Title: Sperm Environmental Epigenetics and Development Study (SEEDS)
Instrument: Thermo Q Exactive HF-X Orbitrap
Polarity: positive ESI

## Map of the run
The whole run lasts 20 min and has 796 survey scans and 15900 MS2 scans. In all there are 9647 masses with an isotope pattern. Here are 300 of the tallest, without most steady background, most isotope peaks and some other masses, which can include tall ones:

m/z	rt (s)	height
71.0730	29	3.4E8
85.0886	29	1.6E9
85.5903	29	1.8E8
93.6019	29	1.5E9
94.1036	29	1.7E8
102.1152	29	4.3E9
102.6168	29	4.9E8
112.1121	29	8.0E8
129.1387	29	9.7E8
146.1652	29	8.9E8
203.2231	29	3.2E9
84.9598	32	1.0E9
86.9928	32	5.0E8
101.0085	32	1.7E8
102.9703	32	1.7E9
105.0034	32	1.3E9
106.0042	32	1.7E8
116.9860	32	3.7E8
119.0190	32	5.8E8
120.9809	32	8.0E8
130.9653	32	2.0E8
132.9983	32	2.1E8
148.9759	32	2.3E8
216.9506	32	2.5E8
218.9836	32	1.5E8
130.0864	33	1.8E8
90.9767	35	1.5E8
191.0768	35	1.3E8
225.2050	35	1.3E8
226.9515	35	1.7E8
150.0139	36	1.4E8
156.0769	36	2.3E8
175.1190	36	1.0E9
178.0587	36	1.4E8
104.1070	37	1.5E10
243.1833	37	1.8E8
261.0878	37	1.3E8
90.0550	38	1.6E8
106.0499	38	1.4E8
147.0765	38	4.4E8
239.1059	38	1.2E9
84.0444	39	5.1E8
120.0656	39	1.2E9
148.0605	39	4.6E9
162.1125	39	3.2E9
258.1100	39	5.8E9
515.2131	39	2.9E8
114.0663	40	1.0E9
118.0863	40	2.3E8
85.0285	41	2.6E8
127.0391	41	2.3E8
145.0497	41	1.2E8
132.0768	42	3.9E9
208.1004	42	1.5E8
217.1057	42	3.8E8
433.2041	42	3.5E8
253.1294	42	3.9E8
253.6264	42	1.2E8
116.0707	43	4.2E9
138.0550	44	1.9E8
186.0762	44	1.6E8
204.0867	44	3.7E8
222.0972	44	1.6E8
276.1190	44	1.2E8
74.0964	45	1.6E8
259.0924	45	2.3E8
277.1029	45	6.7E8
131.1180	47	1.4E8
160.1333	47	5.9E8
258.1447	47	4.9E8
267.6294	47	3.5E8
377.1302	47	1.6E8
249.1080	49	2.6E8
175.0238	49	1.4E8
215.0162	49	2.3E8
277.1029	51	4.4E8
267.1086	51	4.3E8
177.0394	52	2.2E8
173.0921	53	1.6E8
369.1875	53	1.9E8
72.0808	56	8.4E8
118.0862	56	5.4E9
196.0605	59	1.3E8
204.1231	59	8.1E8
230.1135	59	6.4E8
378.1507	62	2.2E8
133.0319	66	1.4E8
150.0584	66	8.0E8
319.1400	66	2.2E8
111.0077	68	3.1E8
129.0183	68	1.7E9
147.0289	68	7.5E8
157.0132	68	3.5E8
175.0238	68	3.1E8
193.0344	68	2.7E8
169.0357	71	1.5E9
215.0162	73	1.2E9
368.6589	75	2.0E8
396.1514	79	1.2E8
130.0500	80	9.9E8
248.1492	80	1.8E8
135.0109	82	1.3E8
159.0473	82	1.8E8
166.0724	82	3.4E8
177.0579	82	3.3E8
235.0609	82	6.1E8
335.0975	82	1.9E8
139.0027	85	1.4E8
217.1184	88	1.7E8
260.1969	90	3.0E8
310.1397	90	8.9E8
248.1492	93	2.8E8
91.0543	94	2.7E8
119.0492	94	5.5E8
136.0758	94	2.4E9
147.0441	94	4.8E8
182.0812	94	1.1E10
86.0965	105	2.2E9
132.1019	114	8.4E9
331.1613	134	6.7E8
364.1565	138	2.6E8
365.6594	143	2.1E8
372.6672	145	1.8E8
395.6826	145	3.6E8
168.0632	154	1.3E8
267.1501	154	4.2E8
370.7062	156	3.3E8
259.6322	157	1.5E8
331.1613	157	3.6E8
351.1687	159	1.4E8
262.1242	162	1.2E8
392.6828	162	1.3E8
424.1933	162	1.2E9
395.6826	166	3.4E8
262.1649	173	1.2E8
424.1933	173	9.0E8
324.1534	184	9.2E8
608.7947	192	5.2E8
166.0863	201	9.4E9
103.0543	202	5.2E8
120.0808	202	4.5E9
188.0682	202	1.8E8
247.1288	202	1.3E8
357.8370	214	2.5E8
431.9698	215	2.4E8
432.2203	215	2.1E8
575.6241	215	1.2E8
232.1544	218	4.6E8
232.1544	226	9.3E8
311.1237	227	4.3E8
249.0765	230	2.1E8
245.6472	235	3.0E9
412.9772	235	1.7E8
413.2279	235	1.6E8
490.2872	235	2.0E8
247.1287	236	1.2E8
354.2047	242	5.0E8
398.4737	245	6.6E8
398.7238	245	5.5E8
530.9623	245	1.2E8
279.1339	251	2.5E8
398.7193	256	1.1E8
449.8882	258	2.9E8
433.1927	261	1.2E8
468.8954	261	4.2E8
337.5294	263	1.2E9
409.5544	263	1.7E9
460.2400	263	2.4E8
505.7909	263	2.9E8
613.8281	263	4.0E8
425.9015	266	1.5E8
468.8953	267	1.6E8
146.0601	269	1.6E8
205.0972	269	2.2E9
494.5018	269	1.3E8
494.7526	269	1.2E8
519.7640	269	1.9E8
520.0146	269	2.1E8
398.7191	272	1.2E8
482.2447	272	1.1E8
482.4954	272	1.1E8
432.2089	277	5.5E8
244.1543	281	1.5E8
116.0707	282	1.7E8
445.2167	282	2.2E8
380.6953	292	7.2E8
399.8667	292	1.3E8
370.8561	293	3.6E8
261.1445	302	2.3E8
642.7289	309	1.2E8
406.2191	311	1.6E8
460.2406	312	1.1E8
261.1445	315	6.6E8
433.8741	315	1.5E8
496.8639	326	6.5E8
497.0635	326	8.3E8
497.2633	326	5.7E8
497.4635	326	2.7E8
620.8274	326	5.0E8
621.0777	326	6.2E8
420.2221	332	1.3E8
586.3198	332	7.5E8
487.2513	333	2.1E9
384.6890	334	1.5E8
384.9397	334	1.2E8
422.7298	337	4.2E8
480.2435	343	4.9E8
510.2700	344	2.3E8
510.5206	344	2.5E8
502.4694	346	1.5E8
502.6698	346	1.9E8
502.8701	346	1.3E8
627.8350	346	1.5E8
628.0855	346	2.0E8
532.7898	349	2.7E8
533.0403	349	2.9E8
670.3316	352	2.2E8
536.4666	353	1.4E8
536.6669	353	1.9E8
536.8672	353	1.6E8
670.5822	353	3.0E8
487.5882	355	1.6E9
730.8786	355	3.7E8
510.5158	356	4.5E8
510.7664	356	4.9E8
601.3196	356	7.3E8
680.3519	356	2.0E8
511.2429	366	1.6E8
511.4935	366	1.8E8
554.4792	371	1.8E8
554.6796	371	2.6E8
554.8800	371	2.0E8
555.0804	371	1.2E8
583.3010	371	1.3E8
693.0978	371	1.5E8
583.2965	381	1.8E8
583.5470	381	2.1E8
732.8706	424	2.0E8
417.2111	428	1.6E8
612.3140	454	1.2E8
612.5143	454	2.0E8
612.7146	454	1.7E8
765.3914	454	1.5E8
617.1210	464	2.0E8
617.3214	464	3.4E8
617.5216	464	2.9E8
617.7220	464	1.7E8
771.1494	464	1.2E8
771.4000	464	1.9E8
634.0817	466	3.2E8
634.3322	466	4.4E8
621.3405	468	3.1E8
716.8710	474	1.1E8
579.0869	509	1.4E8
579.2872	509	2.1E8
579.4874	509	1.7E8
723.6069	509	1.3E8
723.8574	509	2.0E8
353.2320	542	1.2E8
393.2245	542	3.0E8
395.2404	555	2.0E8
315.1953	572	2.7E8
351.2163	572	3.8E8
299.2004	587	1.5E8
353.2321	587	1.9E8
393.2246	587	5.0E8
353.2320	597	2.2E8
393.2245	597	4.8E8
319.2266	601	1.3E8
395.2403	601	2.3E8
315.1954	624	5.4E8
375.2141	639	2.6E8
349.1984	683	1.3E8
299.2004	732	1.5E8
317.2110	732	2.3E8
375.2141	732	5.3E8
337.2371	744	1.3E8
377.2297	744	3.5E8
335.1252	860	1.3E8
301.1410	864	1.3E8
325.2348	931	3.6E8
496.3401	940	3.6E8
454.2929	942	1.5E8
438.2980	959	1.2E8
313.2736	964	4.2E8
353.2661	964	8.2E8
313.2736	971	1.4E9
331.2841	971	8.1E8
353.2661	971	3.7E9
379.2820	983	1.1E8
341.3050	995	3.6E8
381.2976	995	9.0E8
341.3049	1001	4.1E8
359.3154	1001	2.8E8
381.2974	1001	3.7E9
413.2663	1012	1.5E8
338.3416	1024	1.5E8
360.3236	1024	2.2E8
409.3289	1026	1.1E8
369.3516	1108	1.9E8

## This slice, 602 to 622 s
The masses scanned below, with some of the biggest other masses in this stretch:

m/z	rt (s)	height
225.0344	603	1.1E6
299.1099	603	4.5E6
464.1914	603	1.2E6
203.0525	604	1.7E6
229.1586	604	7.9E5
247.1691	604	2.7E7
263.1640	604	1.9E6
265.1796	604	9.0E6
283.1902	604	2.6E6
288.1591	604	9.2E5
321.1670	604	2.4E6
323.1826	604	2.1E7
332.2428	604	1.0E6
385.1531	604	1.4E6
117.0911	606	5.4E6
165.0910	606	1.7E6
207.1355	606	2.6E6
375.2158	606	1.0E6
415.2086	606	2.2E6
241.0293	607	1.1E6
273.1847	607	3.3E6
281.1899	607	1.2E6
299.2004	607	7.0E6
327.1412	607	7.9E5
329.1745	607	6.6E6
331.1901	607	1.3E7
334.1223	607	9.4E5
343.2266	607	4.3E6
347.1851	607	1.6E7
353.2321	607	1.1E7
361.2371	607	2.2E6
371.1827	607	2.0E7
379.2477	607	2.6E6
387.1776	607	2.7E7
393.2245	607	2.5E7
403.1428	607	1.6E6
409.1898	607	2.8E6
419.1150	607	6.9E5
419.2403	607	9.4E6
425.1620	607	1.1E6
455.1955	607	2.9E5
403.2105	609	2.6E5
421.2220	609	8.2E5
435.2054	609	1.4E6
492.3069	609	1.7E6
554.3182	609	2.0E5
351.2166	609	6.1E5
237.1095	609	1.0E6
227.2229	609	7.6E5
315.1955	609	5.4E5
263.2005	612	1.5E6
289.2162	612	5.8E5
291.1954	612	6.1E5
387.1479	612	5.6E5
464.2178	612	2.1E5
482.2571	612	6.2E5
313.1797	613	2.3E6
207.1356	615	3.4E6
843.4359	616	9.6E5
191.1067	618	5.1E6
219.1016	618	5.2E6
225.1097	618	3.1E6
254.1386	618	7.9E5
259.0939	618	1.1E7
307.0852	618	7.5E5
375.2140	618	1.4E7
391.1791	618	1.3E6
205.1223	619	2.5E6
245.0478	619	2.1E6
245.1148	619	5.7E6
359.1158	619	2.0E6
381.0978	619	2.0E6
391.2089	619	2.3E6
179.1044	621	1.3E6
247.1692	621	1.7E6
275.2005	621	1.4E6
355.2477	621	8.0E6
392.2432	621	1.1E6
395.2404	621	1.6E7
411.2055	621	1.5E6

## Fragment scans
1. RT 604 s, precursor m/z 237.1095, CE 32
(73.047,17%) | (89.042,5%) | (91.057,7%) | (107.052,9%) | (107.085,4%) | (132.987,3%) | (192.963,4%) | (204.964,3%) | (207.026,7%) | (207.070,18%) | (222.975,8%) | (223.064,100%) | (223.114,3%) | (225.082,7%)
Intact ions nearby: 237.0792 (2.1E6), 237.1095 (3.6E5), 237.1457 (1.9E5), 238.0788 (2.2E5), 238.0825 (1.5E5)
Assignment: Likely siloxane background ion. The spectrum may be mixed.

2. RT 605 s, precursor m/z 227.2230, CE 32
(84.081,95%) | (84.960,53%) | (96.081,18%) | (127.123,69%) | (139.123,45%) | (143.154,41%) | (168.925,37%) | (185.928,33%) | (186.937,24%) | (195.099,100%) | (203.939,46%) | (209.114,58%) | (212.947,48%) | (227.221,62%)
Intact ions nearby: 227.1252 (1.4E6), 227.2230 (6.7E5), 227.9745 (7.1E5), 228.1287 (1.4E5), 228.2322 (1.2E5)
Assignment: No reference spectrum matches. Formula: undetermined. Small ions: 143.154 C8H19N2+, 139.123 C8H15N2+, 127.123 C7H15N2+, 96.081 C6H10N+, 84.081 C5H10N+. Commonly read as 84.081 (lysine or pipecolate immonium), though other structures fit. The spectrum may be mixed.

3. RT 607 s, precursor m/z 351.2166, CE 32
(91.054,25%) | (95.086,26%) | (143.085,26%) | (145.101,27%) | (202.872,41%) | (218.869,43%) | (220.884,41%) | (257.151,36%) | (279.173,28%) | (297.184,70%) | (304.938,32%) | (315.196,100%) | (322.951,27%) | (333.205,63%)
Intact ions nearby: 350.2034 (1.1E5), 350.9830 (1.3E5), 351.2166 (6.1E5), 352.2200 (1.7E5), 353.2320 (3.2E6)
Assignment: Composition C20H31O5+; not identified further. This scan alone may not settle the call.

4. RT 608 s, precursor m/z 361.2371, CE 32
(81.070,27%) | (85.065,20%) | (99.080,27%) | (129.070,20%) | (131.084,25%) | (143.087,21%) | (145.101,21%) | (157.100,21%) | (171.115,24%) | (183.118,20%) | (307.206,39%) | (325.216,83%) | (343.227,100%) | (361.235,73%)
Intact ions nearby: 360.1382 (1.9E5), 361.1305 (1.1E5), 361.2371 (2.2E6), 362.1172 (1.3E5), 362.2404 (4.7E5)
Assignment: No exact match. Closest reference: Gitoxigenin, CC12CCC(O)CC1CCC1C2CCC2(C)C(C3=CC(=O)OC3)C(O)CC12O ([M+H-H2O]+ 373.2373), shifted by -12.0000 (-C). That gives C22H33O4+. The formula is firmer than the structure.
Assigned peaks: 361.235 C22H33O4+ precursor; 343.227 C22H31O3+ (H2O lost); 325.216 C22H29O2+ (2 H2O lost); 307.206 C22H27O+ (3 H2O lost); 183.118 C14H15+; 157.100 C12H13+; 145.101 C11H13+; 129.070 C10H9+; 81.070 C6H9+

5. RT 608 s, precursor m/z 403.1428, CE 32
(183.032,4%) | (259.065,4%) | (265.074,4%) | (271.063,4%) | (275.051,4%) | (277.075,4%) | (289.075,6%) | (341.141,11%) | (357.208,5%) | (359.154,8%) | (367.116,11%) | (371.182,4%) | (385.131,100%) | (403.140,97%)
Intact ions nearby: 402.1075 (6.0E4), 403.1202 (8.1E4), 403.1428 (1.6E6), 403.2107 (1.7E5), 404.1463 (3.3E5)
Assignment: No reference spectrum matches. Formula candidates: C19H20FN4O5+ 0.21.

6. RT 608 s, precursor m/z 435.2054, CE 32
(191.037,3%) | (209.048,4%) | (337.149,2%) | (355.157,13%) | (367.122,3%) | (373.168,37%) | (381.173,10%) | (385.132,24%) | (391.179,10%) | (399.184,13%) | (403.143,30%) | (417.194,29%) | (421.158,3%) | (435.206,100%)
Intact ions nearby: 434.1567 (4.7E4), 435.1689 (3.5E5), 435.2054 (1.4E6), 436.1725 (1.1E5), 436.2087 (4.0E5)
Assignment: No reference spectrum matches. Formula: undetermined. Losses from the precursor: H2O to 417.194, 2 H2O to 399.184, 3 H2O to 381.173.

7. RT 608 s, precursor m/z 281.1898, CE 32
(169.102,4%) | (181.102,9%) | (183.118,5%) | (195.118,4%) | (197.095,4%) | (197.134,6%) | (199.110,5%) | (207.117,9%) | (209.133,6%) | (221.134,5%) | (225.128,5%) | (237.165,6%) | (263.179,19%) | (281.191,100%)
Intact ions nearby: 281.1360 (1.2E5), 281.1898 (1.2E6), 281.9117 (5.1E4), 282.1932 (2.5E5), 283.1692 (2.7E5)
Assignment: Composition C20H25O+; not identified further.
Assigned peaks: 281.191 C20H25O+ precursor; 263.179 C20H23+ (H2O lost); 237.165 C18H21+ (C2H4O lost); 225.128 C16H17O+ (C4H8 lost); 209.133 C16H17+ (C4H8O lost); 207.117 C16H15+ (C4H10O lost); 197.095 C14H13O+ (C6H12 lost); 195.118 C15H15+ (C5H10O lost); 181.102 C14H13+; 169.102 C13H13+

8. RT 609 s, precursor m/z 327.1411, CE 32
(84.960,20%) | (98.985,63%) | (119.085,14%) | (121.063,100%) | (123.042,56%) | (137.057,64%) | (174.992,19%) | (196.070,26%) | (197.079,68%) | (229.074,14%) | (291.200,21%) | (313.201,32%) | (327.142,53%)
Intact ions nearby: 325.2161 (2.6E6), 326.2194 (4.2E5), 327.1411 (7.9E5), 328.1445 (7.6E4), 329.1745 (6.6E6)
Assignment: Ion formula probably C14H24NaO7+. The call may need more than this one scan.
Assigned peaks: 327.142 C14H24NaO7+ precursor; 197.079 C8H14NaO4+; 137.057 C6H10NaO2+; 123.042 C5H8NaO2+; 121.063 C6H10NaO+; 119.085 C9H11+

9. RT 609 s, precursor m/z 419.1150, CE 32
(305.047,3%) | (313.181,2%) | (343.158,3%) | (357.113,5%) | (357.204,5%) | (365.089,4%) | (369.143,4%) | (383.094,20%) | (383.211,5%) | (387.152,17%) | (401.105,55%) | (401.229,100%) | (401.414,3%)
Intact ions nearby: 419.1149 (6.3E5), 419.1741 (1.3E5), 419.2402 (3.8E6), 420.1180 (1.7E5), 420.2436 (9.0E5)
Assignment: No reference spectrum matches. Formula: undetermined. Losses from the precursor: H2O to 401.105. The spectrum may be mixed.

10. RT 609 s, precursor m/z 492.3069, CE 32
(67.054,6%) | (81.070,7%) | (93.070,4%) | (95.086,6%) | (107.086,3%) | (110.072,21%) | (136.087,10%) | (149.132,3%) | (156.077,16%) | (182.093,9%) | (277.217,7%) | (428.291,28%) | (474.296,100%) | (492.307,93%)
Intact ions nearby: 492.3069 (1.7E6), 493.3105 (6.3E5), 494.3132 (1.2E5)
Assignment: Composition C26H42N3O6+; not identified further.
Assigned peaks: 492.307 C26H42N3O6+ precursor; 474.296 C26H40N3O5+ (H2O lost); 428.291 C25H38N3O3+ (CH2O2 + H2O lost); 277.217 C18H29O2+; 182.093 C8H12N3O2+; 156.077 C6H10N3O2+; 136.087 C7H10N3+; 110.072 C5H8N3+; 95.086 C7H11+; 93.070 C7H9+; 81.070 C6H9+; 67.054 C5H7+

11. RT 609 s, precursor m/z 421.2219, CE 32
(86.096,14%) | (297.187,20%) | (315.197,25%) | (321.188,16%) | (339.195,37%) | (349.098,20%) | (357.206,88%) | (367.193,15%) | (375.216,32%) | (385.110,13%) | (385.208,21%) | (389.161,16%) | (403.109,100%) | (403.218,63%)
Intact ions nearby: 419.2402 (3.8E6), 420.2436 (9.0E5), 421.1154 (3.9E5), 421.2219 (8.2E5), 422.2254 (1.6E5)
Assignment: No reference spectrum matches. Formula: undetermined. Losses from the precursor: CH2O2 to 375.216, CH2O2 + H2O to 357.206. Small ions: 86.096 C5H12N+.

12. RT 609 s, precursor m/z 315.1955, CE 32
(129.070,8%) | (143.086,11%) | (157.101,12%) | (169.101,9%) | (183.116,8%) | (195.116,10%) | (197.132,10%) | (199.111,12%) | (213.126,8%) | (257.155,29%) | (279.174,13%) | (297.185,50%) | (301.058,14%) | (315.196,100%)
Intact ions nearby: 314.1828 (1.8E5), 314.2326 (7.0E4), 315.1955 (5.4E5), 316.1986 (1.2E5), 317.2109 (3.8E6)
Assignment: Composition C20H27O3+; not identified further.
Assigned peaks: 315.196 C20H27O3+ precursor; 297.185 C20H25O2+ (H2O lost); 279.174 C20H23O+ (2 H2O lost); 257.155 C17H21O2+ (C3H6O lost); 197.132 C15H17+; 195.116 C15H15+; 183.116 C14H15+; 169.101 C13H13+; 157.101 C12H13+; 143.086 C11H11+; 129.070 C10H9+

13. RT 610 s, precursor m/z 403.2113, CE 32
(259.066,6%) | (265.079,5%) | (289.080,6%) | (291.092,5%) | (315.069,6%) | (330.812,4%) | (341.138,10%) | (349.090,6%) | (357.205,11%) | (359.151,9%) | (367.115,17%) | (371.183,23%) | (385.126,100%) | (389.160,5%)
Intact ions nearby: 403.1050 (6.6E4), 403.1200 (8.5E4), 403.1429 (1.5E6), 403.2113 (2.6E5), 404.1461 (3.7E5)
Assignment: Ion formula probably C23H31O6+. This scan alone may not settle the call. Some main peaks are unassigned, so the spectrum may be mixed. The spectrum may be mixed.

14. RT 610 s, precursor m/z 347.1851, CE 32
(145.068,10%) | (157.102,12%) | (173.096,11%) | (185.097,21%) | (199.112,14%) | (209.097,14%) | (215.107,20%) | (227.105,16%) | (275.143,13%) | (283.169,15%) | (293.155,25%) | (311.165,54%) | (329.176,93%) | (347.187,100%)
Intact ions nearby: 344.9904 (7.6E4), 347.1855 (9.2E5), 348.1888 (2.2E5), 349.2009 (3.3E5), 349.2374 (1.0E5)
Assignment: Composition C20H27O5+; not identified further.
Assigned peaks: 347.187 C20H27O5+ precursor; 329.176 C20H25O4+ (H2O lost); 311.165 C20H23O3+ (2 H2O lost); 283.169 C19H23O2+ (CH2O2 + H2O lost); 275.143 C20H19O+; 215.107 C14H15O2+; 199.112 C14H15O+; 185.097 C13H13O+; 173.096 C12H13O+; 157.102 C12H13+

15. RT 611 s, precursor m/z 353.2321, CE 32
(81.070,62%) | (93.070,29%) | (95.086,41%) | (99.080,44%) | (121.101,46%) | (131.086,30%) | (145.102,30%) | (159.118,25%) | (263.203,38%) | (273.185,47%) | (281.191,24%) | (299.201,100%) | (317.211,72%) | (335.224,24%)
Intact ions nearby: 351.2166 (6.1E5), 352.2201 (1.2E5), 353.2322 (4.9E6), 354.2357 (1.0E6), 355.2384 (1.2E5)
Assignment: Composition C20H33O5+; not identified further.
Assigned peaks: 317.211 C20H29O3+ (2 H2O lost); 299.201 C20H27O2+ (3 H2O lost); 273.185 C18H25O2+; 159.118 C12H15+; 145.102 C11H13+; 131.086 C10H11+; 121.101 C9H13+; 99.080 C6H11O+; 95.086 C7H11+; 93.070 C7H9+; 81.070 C6H9+

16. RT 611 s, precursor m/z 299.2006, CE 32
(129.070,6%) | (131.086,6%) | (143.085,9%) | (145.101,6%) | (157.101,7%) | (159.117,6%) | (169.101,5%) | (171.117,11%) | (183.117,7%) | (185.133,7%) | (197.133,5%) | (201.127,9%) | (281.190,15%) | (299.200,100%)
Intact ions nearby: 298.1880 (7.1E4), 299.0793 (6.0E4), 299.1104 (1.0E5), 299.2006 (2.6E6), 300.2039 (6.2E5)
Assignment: Composition C20H27O2+; not identified further.
Assigned peaks: 299.200 C20H27O2+ precursor; 281.190 C20H25O+ (H2O lost); 201.127 C14H17O+ (C6H10O lost); 197.133 C15H17+; 185.133 C14H17+; 183.117 C14H15+; 171.117 C13H15+; 169.101 C13H13+; 159.117 C12H15+; 157.101 C12H13+; 145.101 C11H13+; 143.085 C11H11+; 131.086 C10H11+; 129.070 C10H9+

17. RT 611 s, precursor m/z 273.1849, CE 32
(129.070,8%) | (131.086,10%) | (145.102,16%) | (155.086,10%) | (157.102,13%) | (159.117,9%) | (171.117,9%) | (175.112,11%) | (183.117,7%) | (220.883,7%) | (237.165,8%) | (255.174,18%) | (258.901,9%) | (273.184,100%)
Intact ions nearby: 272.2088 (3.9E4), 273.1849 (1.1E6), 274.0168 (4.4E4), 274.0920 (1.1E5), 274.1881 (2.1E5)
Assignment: Composition C18H25O2+; not identified further.
Assigned peaks: 273.184 C18H25O2+ precursor; 255.174 C18H23O+ (H2O lost); 237.165 C18H21+ (2 H2O lost); 183.117 C14H15+ (C4H10O2 lost); 175.112 C12H15O+ (C6H10O lost); 171.117 C13H15+; 159.117 C12H15+; 157.102 C12H13+; 155.086 C12H11+; 145.102 C11H13+; 131.086 C10H11+; 129.070 C10H9+

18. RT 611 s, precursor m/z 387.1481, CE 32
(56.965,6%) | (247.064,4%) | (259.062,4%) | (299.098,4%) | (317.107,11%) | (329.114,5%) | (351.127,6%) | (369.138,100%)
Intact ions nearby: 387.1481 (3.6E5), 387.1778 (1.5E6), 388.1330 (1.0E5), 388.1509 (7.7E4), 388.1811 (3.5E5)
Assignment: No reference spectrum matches. Formula candidates: C19H23N4O3S+ 0.31. Losses from the precursor: H2O to 369.138. The spectrum may be mixed.

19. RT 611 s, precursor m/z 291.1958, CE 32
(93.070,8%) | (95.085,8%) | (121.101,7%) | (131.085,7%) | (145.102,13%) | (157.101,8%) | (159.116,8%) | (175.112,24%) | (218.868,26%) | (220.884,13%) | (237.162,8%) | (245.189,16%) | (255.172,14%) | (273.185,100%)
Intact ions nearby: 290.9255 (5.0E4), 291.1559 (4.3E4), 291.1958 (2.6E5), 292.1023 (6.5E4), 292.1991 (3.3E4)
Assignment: Composition C18H27O3+; not identified further.
Assigned peaks: 273.185 C18H25O2+ (H2O lost); 175.112 C12H15O+; 159.116 C12H15+; 157.101 C12H13+; 145.102 C11H13+; 131.085 C10H11+; 121.101 C9H13+; 95.085 C7H11+; 93.070 C7H9+

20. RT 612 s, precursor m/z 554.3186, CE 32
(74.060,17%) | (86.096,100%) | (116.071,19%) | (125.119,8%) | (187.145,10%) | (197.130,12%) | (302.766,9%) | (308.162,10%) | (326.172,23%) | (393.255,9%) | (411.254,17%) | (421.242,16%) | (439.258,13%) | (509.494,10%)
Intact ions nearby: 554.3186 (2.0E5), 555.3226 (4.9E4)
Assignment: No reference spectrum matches. Formula: undetermined. Small ions: 116.071 C5H10NO2+, 86.096 C5H12N+, 74.060 C3H8NO+. Commonly read as 86.096 (leucine or isoleucine immonium), though other structures fit.

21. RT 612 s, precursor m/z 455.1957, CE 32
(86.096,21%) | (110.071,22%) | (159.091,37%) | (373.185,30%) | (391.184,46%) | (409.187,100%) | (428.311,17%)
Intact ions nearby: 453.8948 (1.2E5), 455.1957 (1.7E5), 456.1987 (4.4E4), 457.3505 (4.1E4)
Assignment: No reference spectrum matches. Formula: undetermined. Small ions: 159.091 C10H11N2+, 110.071 C5H8N3+, 86.096 C5H12N+. Commonly read as 159.091 (tryptophan immonium), 110.071 (histidine immonium), 86.096 (leucine or isoleucine immonium), though other structures fit.

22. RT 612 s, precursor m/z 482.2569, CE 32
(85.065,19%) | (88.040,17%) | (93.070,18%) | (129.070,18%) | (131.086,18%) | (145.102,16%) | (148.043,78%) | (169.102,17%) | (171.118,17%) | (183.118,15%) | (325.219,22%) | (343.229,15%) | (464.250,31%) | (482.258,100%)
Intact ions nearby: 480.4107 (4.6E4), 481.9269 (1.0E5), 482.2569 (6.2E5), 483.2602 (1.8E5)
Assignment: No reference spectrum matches. Formula: undetermined. Small ions: 169.102 C13H13+, 145.102 C11H13+, 129.070 C10H9+, 93.070 C7H9+, 88.040 C3H6NO2+, 85.065 C5H9O+.

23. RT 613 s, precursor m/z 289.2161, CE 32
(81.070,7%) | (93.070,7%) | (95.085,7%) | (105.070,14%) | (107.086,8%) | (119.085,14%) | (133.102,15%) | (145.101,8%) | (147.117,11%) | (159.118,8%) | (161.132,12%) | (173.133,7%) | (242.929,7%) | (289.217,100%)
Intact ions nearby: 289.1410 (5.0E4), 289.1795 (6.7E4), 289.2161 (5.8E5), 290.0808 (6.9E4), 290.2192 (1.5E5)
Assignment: Composition C19H29O2+; not identified further.
Assigned peaks: 289.217 C19H29O2+ precursor; 173.133 C13H17+; 159.118 C12H15+; 147.117 C11H15+; 145.101 C11H13+; 133.102 C10H13+; 119.085 C9H11+; 107.086 C8H11+; 105.070 C8H9+; 95.085 C7H11+; 93.070 C7H9+; 81.070 C6H9+

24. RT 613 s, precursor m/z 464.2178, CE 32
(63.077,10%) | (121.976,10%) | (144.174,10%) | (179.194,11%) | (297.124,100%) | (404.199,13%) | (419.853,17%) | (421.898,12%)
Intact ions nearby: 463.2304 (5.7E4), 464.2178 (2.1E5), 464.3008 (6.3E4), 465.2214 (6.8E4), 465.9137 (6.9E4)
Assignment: Ion formula probably C26H30N3O5+.
Assigned peaks: 297.124 C17H17N2O3+
Chance of each structure for C26H29N3O5 [M+H]+: Cn1c(=O)n(C2CCC(=O)NC2=O)c2ccc(-c3ccc(CCC(=O)OC(C)(C)C)cc3)cc21: 11%; not listed: 89%

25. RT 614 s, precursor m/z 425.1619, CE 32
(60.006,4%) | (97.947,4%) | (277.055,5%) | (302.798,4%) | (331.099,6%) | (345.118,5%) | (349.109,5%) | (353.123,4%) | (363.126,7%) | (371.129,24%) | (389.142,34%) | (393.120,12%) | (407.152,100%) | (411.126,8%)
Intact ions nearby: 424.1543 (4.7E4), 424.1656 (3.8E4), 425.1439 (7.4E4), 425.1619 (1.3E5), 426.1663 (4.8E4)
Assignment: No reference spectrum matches. Formula candidates: C22H22FN4O4+ 0.17. Losses from the precursor: H2O to 407.152.

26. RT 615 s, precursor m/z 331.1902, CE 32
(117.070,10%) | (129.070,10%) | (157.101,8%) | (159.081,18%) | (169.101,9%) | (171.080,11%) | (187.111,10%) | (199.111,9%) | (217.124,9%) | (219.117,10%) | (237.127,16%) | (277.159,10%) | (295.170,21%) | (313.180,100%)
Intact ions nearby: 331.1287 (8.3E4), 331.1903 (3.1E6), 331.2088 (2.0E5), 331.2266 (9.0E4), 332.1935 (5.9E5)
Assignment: Composition C20H27O4+; not identified further.
Assigned peaks: 313.180 C20H25O3+ (H2O lost); 295.170 C20H23O2+ (2 H2O lost); 277.159 C20H21O+ (3 H2O lost); 237.127 C17H17O+; 219.117 C17H15+; 199.111 C14H15O+; 171.080 C12H11O+; 169.101 C13H13+; 159.081 C11H11O+; 157.101 C12H13+; 129.070 C10H9+; 117.070 C9H9+

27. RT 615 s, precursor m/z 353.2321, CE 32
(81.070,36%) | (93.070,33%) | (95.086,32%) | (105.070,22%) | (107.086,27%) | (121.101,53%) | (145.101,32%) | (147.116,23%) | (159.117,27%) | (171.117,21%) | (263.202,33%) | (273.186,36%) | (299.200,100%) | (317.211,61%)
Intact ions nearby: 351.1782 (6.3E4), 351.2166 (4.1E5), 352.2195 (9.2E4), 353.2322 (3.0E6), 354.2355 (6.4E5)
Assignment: Composition C20H33O5+; not identified further.
Assigned peaks: 317.211 C20H29O3+ (2 H2O lost); 299.200 C20H27O2+ (3 H2O lost); 273.186 C18H25O2+; 263.202 C17H27O2+ (C3H6O3 lost); 171.117 C13H15+; 159.117 C12H15+; 147.116 C11H15+; 145.101 C11H13+; 121.101 C9H13+; 107.086 C8H11+; 105.070 C8H9+; 95.086 C7H11+; 93.070 C7H9+; 81.070 C6H9+

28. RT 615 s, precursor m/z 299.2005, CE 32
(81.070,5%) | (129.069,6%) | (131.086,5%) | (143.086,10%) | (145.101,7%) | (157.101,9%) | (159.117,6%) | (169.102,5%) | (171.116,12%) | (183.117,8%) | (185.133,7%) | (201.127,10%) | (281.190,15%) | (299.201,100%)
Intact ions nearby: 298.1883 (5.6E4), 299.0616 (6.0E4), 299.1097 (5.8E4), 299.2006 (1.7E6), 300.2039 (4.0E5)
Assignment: Composition C20H27O2+; not identified further.
Assigned peaks: 299.201 C20H27O2+ precursor; 281.190 C20H25O+ (H2O lost); 201.127 C14H17O+ (C6H10O lost); 185.133 C14H17+; 183.117 C14H15+; 171.116 C13H15+; 169.102 C13H13+; 159.117 C12H15+; 157.101 C12H13+; 145.101 C11H13+; 143.086 C11H11+; 131.086 C10H11+; 129.069 C10H9+; 81.070 C6H9+

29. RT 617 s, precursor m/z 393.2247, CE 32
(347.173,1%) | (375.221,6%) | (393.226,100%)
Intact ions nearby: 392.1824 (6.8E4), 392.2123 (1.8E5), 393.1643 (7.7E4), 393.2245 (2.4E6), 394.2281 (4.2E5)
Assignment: Composition C20H34NaO6+; not identified further. This scan alone may not settle the call.

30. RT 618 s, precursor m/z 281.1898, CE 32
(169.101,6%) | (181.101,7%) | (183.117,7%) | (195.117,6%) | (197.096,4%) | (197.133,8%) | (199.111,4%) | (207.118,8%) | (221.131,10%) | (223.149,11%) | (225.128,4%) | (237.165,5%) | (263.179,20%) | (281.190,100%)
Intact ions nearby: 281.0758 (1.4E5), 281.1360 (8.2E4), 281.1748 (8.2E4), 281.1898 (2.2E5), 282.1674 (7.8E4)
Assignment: Composition C20H25O+; not identified further.
Assigned peaks: 281.190 C20H25O+ precursor; 263.179 C20H23+ (H2O lost); 237.165 C18H21+ (C2H4O lost); 225.128 C16H17O+ (C4H8 lost); 207.118 C16H15+ (C4H10O lost); 199.111 C14H15O+ (C6H10 lost); 197.133 C15H17+ (C5H8O lost); 197.096 C14H13O+ (C6H12 lost); 195.117 C15H15+ (C5H10O lost); 183.117 C14H15+ (C6H10O lost); 181.101 C14H13+; 169.101 C13H13+

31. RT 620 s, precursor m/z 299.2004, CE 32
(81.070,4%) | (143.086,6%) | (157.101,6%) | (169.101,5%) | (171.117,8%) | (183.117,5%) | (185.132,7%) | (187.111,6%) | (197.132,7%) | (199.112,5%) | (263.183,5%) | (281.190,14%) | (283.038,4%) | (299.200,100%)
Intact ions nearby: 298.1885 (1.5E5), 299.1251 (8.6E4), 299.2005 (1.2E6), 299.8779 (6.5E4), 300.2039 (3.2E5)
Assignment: Composition C20H27O2+; not identified further.
Assigned peaks: 299.200 C20H27O2+ precursor; 281.190 C20H25O+ (H2O lost); 199.112 C14H15O+; 197.132 C15H17+; 185.132 C14H17+; 183.117 C14H15+; 171.117 C13H15+; 169.101 C13H13+; 157.101 C12H13+; 143.086 C11H11+; 81.070 C6H9+

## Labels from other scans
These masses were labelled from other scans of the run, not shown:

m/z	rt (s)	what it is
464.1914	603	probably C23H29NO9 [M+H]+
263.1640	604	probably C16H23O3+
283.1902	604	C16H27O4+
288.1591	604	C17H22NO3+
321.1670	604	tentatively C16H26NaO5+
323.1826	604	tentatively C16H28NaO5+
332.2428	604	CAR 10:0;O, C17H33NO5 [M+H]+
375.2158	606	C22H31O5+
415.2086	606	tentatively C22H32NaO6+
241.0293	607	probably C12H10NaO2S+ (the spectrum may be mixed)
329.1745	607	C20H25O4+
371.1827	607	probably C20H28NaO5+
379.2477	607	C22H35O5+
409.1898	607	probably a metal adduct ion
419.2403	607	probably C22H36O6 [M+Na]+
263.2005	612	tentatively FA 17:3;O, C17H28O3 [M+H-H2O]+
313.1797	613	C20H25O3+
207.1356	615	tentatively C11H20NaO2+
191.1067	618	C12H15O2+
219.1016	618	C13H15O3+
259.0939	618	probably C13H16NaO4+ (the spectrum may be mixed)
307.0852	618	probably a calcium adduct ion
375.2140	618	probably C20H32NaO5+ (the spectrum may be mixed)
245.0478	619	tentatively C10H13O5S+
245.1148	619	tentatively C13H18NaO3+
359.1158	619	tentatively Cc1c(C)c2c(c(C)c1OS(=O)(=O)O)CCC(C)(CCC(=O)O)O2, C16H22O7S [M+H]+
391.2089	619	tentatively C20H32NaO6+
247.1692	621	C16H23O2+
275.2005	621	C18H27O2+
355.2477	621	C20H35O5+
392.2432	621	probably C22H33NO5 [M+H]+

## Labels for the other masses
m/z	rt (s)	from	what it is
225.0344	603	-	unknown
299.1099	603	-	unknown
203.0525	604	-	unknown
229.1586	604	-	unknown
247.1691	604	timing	probably [M+H-2H2O]+ of the molecule that gives 283.1902 (C16H26O4)
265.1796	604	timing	probably [M+H-H2O]+ of the molecule that gives 283.1902 (C16H26O4)
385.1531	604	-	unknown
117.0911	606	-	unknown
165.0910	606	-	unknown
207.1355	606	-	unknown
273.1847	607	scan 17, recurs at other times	C18H25O2+ (perhaps background, or a peak's tail)
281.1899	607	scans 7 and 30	C20H25O+
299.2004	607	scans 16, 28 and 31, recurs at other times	C20H27O2+ (perhaps background, or a peak's tail)
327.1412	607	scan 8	tentatively C14H24NaO7+
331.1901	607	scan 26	C20H27O4+
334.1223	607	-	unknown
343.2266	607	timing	probably [M+H-2H2O]+ of the molecule that gives 379.2477 (C22H34O5)
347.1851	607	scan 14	C20H27O5+
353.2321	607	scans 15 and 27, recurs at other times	C20H33O5+ (perhaps background, or a peak's tail)
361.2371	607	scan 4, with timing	probably [M+H-H2O]+ of the molecule that gives 379.2477 (C22H34O5)
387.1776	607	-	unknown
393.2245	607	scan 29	probably C20H34NaO6+
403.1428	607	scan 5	unknown
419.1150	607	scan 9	unknown
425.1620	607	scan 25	unknown
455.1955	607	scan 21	unknown
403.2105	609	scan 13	tentatively C23H31O6+ (the spectrum may be mixed)
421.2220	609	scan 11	unknown
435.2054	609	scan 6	unknown
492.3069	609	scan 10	C26H42N3O6+
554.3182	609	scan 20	unknown
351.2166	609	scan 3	probably C20H31O5+
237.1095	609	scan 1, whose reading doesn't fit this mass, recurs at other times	unknown (perhaps background, or a peak's tail)
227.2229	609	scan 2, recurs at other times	unknown (perhaps background, or a peak's tail)
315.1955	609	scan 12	C20H27O3+
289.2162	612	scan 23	C19H29O2+
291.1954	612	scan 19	C18H27O3+
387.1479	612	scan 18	unknown
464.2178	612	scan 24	tentatively C26H30N3O5+
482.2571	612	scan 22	unknown
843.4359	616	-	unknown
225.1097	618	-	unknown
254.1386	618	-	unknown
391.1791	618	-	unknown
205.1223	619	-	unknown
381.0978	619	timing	probably [M+Na]+ of the molecule that gives 359.1158 (C16H22O7S)
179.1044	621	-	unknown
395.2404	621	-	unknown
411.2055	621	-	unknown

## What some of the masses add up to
- At 604 s, 3 masses probably come from one molecule, C16H26O4: 283.1902 [M+H]+, 265.1796 [M+H-H2O]+ and 247.1691 [M+H-2H2O]+.
- At 607 s, 3 masses probably come from one molecule, C22H34O5: 379.2477 [M+H]+, 361.2371 [M+H-H2O]+ and 343.2266 [M+H-2H2O]+.
- At 619 s, 2 masses probably come from one molecule, tentatively Cc1c(C)c2c(c(C)c1OS(=O)(=O)O)CCC(C)(CCC(=O)O)O2 (C16H22O7S): 359.1158 [M+H]+ and 381.0978 [M+Na]+.